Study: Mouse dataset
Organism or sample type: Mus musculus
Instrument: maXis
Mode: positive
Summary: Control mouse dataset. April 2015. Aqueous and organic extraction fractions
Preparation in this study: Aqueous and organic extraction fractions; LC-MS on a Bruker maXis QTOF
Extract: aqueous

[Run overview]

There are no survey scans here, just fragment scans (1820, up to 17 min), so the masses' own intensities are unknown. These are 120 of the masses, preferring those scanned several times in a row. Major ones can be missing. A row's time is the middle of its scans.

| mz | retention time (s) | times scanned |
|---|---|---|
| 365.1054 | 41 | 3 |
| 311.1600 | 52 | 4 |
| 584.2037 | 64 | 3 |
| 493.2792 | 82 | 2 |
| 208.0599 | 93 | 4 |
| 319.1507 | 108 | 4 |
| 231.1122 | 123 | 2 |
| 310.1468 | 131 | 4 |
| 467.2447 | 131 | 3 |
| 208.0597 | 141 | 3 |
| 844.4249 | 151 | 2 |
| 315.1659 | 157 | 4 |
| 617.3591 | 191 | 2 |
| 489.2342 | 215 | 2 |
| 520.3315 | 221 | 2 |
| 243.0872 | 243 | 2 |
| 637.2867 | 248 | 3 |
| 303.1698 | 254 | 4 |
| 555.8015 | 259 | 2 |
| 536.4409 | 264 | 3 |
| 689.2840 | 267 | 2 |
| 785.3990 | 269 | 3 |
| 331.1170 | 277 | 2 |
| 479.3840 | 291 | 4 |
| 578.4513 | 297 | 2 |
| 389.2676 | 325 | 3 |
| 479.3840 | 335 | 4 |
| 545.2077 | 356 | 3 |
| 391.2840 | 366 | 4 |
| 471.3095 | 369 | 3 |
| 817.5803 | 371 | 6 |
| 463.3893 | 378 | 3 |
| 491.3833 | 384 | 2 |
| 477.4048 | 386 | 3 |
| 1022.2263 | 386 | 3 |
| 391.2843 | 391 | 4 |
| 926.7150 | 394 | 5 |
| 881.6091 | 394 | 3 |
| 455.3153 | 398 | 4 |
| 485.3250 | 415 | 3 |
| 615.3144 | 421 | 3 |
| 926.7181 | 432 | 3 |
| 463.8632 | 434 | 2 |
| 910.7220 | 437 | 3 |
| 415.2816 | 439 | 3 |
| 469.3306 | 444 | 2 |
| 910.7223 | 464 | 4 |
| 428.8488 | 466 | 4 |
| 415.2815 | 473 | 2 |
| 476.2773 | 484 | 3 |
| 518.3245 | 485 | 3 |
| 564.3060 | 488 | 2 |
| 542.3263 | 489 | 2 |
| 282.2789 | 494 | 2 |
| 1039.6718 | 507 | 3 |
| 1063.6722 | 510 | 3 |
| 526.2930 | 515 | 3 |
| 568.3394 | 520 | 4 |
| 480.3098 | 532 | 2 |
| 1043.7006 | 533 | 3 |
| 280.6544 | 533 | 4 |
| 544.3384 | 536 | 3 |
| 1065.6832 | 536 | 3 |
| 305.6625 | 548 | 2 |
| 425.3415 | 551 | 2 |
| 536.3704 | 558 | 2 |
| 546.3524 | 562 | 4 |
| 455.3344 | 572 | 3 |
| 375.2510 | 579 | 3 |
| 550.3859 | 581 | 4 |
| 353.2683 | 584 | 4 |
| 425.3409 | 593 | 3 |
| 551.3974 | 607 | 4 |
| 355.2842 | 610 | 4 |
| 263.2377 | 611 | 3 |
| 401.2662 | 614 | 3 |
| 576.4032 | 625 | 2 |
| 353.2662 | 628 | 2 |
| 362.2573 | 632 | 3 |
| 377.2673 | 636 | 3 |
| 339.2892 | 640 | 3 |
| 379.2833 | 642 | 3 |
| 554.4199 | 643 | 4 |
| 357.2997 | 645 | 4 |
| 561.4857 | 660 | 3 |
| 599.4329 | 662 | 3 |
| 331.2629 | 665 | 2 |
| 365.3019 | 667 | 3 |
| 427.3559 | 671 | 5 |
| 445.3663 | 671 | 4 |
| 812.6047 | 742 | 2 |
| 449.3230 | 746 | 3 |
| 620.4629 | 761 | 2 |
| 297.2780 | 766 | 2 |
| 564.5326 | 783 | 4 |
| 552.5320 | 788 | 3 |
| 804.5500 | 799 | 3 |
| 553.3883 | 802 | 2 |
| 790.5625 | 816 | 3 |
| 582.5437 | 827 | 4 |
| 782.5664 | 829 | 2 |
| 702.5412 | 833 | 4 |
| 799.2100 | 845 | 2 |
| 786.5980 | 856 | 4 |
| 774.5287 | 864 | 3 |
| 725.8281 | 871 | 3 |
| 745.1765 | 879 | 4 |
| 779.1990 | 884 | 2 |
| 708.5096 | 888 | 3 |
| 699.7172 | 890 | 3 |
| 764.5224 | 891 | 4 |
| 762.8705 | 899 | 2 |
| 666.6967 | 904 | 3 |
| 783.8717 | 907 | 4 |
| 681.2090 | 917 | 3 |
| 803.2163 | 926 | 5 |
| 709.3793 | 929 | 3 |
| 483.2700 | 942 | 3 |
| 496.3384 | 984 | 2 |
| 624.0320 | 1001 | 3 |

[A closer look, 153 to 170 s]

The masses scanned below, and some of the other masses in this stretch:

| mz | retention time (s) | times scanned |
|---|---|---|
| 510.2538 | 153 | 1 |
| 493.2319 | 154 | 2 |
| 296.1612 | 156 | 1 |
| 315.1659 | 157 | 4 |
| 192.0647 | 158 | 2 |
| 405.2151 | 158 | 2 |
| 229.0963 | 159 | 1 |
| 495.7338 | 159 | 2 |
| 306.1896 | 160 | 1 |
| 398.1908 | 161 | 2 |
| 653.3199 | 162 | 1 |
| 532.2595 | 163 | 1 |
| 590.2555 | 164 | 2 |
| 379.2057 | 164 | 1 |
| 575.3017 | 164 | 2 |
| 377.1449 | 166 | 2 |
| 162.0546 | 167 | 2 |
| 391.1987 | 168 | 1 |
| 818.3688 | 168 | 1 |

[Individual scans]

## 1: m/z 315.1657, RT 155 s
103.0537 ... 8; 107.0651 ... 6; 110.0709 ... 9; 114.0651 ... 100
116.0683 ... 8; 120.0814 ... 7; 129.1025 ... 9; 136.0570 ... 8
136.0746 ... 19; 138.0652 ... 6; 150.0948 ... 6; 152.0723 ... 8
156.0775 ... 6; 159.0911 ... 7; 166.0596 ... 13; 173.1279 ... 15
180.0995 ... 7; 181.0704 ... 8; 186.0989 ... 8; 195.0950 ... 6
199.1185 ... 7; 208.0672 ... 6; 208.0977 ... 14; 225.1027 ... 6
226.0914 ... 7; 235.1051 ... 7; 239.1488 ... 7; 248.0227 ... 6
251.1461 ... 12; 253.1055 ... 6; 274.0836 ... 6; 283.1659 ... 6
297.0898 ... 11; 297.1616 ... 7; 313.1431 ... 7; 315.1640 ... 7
Small ions: 159.0911 C10H11N2+, 138.0652 C6H8N3O+, 129.1025 C6H13N2O+, 114.0651 C4H8N3O+, 103.0537 C8H7+. Formula candidates: C13H23N4O5+, score 0.09.

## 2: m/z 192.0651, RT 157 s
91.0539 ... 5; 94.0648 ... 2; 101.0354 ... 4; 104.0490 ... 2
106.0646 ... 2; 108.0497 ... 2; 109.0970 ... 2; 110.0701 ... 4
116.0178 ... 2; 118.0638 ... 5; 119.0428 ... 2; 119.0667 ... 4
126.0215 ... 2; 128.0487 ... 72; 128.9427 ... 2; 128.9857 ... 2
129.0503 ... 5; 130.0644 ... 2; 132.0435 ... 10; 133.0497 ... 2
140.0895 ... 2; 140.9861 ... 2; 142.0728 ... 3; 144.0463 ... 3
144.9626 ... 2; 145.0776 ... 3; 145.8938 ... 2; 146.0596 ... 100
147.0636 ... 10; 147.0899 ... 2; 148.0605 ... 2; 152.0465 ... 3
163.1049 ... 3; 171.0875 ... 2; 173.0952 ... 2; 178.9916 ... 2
Likely (2-oxo-2,3-dihydro-1H-indol-3-yl)acetic acid, O=C(O)CC1C(O)=Nc2ccccc21 (C10H9NO3, [M+H]+). Estimated probability 0.86. Likely class: Indoles and derivatives.
Structure candidates for C10H9NO3 [M+H]+, most likely first: (2-oxo-2,3-dihydro-1H-indol-3-yl)acetic acid, O=C(O)CC1C(O)=Nc2ccccc21, p=0.86 | none of these, p=0.14
Annotated peaks: m/z 91.0539 C7H7+ benzyl/tropylium | m/z 118.0638 C8H8N+ | m/z 128.0487 C9H6N+ | m/z 132.0435 C8H6NO+ (*C1C(O)=Nc2ccccc21) | m/z 146.0596 C9H8NO+

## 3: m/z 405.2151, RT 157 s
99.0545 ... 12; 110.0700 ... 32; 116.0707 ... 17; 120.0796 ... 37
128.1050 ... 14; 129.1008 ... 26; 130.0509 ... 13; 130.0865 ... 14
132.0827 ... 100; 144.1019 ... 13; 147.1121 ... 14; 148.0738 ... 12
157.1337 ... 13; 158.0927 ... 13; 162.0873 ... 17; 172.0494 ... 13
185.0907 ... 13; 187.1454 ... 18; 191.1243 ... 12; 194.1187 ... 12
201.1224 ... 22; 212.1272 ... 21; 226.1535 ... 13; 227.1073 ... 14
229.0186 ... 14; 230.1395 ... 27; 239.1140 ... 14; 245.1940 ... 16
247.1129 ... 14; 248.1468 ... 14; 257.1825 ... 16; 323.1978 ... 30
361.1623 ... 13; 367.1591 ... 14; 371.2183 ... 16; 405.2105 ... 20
Small ions: 157.1337 C8H17N2O+, 147.1121 C6H15N2O2+, 144.1019 C7H14NO2+, 130.0865 C6H12NO2+, 120.0796 C8H10N+, 116.0707 C5H10NO2+, 110.0700 C5H8N3+, 99.0545 C4H7N2O+.

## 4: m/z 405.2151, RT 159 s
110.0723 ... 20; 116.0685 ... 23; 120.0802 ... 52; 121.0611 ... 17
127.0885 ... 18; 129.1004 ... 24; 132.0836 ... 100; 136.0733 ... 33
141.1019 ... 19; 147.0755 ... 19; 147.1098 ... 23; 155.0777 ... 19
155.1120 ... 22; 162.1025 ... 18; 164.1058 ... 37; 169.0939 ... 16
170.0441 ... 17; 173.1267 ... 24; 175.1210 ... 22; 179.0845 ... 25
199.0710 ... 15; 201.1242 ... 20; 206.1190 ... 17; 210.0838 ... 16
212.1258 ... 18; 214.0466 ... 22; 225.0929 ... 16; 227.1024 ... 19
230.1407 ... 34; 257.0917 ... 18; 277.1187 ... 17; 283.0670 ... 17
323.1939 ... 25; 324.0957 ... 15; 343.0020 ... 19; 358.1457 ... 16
Small ions: 147.0755 C5H11N2O3+, 141.1019 C7H13N2O+, 120.0802 C8H10N+.

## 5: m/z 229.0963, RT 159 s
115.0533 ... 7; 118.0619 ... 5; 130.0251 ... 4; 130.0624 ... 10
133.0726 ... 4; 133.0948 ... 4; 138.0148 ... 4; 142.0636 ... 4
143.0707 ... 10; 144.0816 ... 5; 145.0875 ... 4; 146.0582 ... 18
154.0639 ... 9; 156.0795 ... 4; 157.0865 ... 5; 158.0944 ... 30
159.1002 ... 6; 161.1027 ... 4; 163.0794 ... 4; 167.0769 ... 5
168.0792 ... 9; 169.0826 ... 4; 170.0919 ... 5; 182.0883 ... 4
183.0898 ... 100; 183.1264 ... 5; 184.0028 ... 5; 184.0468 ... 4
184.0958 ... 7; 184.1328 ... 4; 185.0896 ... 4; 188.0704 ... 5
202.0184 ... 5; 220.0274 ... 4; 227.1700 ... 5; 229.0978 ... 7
Tentative composition C13H13N2O2+. Estimated probability 0.52.
Annotated peaks: m/z 115.0533 C9H7+ | m/z 154.0639 C11H8N+ | m/z 168.0792 C12H10N+ | m/z 183.0898 C12H11N2+ | m/z 188.0704 C11H10NO2+ | m/z 229.0978 C13H13N2O2+ precursor

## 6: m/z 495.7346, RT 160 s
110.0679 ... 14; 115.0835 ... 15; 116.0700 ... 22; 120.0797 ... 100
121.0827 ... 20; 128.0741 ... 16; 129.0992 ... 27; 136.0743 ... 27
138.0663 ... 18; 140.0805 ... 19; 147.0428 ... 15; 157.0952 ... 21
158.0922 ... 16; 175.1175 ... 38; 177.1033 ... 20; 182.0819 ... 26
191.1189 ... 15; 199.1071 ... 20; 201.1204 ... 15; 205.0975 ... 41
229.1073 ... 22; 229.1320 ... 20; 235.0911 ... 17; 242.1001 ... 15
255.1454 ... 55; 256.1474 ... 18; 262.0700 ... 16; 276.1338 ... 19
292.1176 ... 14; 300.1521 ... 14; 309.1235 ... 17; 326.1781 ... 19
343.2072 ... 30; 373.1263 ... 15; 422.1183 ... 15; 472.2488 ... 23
Small ions: 140.0805 C6H10N3O+, 120.0797 C8H10N+, 116.0700 C5H10NO2+.

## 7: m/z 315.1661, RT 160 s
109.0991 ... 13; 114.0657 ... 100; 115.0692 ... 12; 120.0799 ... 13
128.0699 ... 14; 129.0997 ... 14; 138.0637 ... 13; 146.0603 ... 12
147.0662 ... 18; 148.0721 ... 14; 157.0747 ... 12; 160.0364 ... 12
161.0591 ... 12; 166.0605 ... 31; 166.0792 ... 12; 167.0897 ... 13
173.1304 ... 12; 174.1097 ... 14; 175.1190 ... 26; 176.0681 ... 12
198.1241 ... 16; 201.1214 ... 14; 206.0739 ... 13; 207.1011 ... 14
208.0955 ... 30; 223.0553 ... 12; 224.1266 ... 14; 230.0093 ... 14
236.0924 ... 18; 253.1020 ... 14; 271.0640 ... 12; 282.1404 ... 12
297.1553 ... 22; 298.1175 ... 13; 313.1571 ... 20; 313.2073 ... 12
Precursor loses H2O to 297.1553. Small ions: 120.0799 C8H10N+.

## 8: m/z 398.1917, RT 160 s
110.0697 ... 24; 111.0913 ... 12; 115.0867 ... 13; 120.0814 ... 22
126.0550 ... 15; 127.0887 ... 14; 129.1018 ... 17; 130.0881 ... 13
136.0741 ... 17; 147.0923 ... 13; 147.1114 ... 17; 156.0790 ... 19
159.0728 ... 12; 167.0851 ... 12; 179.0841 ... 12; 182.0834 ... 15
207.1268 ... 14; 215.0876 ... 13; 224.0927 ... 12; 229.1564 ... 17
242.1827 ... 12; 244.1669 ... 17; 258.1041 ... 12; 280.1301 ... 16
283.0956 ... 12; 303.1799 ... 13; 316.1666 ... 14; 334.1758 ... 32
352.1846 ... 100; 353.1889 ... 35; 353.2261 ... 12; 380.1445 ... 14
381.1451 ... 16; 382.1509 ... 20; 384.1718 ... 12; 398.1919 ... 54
Precursor loses CH2O2 to 352.1846, CH2O2 + H2O to 334.1758. Small ions: 147.1114 C6H15N2O2+, 126.0550 C6H8NO2+, 115.0867 C5H11N2O+, 111.0913 C6H11N2+.

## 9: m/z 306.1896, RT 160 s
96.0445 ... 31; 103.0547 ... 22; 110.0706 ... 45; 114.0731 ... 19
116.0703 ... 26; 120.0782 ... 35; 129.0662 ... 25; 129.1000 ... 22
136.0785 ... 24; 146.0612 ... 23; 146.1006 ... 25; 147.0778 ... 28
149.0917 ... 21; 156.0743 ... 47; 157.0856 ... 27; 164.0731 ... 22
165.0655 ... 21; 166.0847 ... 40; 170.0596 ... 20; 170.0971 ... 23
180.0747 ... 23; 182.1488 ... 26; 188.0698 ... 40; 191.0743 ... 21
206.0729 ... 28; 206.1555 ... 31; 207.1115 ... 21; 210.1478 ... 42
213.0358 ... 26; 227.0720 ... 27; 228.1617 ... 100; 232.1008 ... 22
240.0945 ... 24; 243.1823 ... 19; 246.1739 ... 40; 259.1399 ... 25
Small ions: 157.0856 C8H13O3+, 116.0703 C5H10NO2+, 110.0706 C5H8N3+, 103.0547 C8H7+, 96.0445 C5H6NO+.

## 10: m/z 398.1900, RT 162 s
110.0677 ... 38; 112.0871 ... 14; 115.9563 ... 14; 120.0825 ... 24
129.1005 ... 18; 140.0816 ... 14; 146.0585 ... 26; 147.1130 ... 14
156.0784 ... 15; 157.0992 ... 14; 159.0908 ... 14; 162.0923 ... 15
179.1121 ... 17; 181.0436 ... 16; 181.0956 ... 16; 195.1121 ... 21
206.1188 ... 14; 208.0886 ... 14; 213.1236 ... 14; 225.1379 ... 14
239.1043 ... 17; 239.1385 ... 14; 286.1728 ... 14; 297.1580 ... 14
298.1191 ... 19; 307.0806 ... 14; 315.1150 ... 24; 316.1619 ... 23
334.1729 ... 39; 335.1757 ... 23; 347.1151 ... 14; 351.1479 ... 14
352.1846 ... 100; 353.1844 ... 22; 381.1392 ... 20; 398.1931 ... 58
Precursor loses CH2O2 to 352.1846, CH2O2 + H2O to 334.1729. Small ions: 159.0908 C10H11N2+.

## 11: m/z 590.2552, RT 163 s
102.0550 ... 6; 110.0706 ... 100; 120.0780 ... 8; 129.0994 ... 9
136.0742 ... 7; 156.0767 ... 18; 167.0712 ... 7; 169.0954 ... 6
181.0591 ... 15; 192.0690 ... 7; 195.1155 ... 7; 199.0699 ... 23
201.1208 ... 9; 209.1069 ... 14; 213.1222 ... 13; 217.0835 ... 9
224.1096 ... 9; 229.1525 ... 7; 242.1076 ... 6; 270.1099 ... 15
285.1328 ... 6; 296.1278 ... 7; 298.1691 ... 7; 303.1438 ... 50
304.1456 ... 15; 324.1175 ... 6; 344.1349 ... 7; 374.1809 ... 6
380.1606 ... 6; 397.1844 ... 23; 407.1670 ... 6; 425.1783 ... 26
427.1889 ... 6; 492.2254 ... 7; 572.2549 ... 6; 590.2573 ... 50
C26H36N7O9+; most likely C26H35N7O9 as [M+H]+. No structure assigned. Estimated probability 0.94. Likely class: Polypeptides.
Structure candidates for C26H35N7O9 [M+H]+, most likely first: CC(NC(=O)C(CO)NC(=O)C(N)CCC(=O)O)C(=O)NC(Cc1cnc[nH]1)C(=O)NC(Cc1ccccc1)C(=O)O (in silico), p=0.21 | none of these, p=0.79
Annotated peaks: m/z 102.0550 C4H8NO2+ | m/z 110.0706 C5H8N3+ | m/z 156.0767 C6H10N3O2+ | m/z 195.1155 C15H15+ | m/z 199.0699 C8H11N2O4+ | m/z 209.1069 C14H13N2+ | m/z 213.1222 C10H17N2O3+ | m/z 242.1076 C5H16N5O6+ | m/z 296.1278 C18H18NO3+ | m/z 298.1691 C9H24N5O6+ | m/z 344.1349 C16H18N5O4+ | m/z 590.2573 C26H36N7O9+ precursor

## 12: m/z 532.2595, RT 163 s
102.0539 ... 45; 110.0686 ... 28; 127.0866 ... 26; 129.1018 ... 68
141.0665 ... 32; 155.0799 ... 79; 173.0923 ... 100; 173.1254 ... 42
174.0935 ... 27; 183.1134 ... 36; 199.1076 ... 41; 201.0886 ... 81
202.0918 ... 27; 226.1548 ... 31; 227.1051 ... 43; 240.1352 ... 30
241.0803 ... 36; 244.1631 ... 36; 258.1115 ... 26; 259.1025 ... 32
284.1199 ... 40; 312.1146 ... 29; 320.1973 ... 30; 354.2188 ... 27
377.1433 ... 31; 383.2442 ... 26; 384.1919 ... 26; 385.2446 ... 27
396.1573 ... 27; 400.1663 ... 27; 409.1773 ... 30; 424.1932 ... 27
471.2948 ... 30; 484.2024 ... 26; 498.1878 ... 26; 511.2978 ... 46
Small ions: 127.0866 C6H11N2O+, 102.0539 C4H8NO2+.

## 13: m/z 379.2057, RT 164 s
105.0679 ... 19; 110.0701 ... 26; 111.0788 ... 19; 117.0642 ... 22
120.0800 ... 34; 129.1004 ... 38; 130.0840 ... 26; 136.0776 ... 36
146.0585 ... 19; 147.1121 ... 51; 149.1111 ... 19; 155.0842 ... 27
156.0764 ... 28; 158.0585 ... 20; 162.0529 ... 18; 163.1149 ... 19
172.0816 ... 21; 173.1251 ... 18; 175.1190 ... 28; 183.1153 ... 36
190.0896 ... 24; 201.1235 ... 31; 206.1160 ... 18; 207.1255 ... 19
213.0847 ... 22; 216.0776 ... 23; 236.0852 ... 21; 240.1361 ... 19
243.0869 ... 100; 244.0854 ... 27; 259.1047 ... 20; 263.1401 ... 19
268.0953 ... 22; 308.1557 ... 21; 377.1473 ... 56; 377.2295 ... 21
Small ions: 155.0842 C12H11+, 147.1121 C6H15N2O2+, 120.0800 C8H10N+, 110.0701 C5H8N3+.

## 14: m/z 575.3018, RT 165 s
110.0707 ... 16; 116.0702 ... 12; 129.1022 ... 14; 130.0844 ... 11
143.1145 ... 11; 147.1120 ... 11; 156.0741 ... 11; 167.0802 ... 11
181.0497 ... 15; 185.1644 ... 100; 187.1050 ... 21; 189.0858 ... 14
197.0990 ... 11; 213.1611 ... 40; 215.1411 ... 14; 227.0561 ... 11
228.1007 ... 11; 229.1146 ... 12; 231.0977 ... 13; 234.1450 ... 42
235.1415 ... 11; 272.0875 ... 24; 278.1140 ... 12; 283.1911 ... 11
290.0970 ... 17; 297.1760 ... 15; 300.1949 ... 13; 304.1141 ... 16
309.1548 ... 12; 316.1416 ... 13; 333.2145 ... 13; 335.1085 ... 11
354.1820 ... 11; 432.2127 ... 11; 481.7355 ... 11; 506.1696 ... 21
Small ions: 147.1120 C6H15N2O2+, 129.1022 C6H13N2O+, 116.0702 C5H10NO2+, 110.0707 C5H8N3+.

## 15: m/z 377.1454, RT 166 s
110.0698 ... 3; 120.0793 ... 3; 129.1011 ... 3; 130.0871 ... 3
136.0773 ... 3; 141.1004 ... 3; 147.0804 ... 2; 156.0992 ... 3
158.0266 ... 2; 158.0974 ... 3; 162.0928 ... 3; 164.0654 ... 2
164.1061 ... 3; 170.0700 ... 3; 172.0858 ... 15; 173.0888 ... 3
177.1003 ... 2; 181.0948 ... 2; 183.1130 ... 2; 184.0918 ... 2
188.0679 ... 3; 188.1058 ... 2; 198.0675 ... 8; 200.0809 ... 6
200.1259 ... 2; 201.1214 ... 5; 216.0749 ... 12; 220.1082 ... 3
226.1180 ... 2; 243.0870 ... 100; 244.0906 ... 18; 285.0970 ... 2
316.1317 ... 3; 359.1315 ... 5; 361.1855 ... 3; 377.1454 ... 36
Best structure, with high confidence: Riboflavin, Cc1cc2nc3c(=O)[nH]c(=O)nc-3n(CC(O)C(O)C(O)CO)c2cc1C (C17H20N4O6, [M+H]+). Estimated probability 0.91. Likely class: Pteridines and derivatives.
Structure candidates for C17H20N4O6 [M+H]+, most likely first: Riboflavin, Cc1cc2nc3c(=O)[nH]c(=O)nc-3n(CC(O)C(O)C(O)CO)c2cc1C, p=0.91 | none of these, p=0.09
Annotated peaks: m/z 172.0858 C10H10N3+ | m/z 200.0809 C11H10N3O+ | m/z 201.1214 C9H17N2O3+ | m/z 216.0749 C11H10N3O2+ | m/z 243.0870 C12H11N4O2+ (*n1c2nc(=O)[nH]c(=O)c-2nc2cc(C)c(C)cc21) | m/z 359.1315 C17H19N4O5+ | m/z 377.1454 C17H21N4O6+ precursor

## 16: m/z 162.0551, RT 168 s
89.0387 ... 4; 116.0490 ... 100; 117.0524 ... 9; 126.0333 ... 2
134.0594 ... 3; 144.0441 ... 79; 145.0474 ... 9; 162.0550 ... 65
Ion formula C9H8NO2+; adduct and structure open. Estimated probability 1.00.
Annotated peaks: m/z 89.0387 C7H5+ | m/z 116.0490 C8H6N+ | m/z 144.0441 C9H6NO+ | m/z 162.0550 C9H8NO2+ precursor

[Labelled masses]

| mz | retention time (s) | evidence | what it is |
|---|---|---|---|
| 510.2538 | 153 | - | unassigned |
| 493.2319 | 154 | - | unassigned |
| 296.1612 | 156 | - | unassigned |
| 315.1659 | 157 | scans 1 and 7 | unassigned |
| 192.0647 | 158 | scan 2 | likely (2-oxo-2,3-dihydro-1H-indol-3-yl)acetic acid, C10H9NO3 [M+H]+ |
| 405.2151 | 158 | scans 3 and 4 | unassigned |
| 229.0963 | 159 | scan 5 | tentatively C13H13N2O2+ |
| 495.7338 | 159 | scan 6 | unassigned |
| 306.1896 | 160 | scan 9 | unassigned |
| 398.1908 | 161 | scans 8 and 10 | unassigned |
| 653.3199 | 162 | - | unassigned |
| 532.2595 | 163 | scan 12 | unassigned |
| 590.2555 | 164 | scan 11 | probably C26H35N7O9 [M+H]+ |
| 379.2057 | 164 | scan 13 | unassigned |
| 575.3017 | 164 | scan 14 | unassigned |
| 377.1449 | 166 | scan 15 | Riboflavin, C17H20N4O6 [M+H]+ |
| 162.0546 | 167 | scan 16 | C9H8NO2+ |
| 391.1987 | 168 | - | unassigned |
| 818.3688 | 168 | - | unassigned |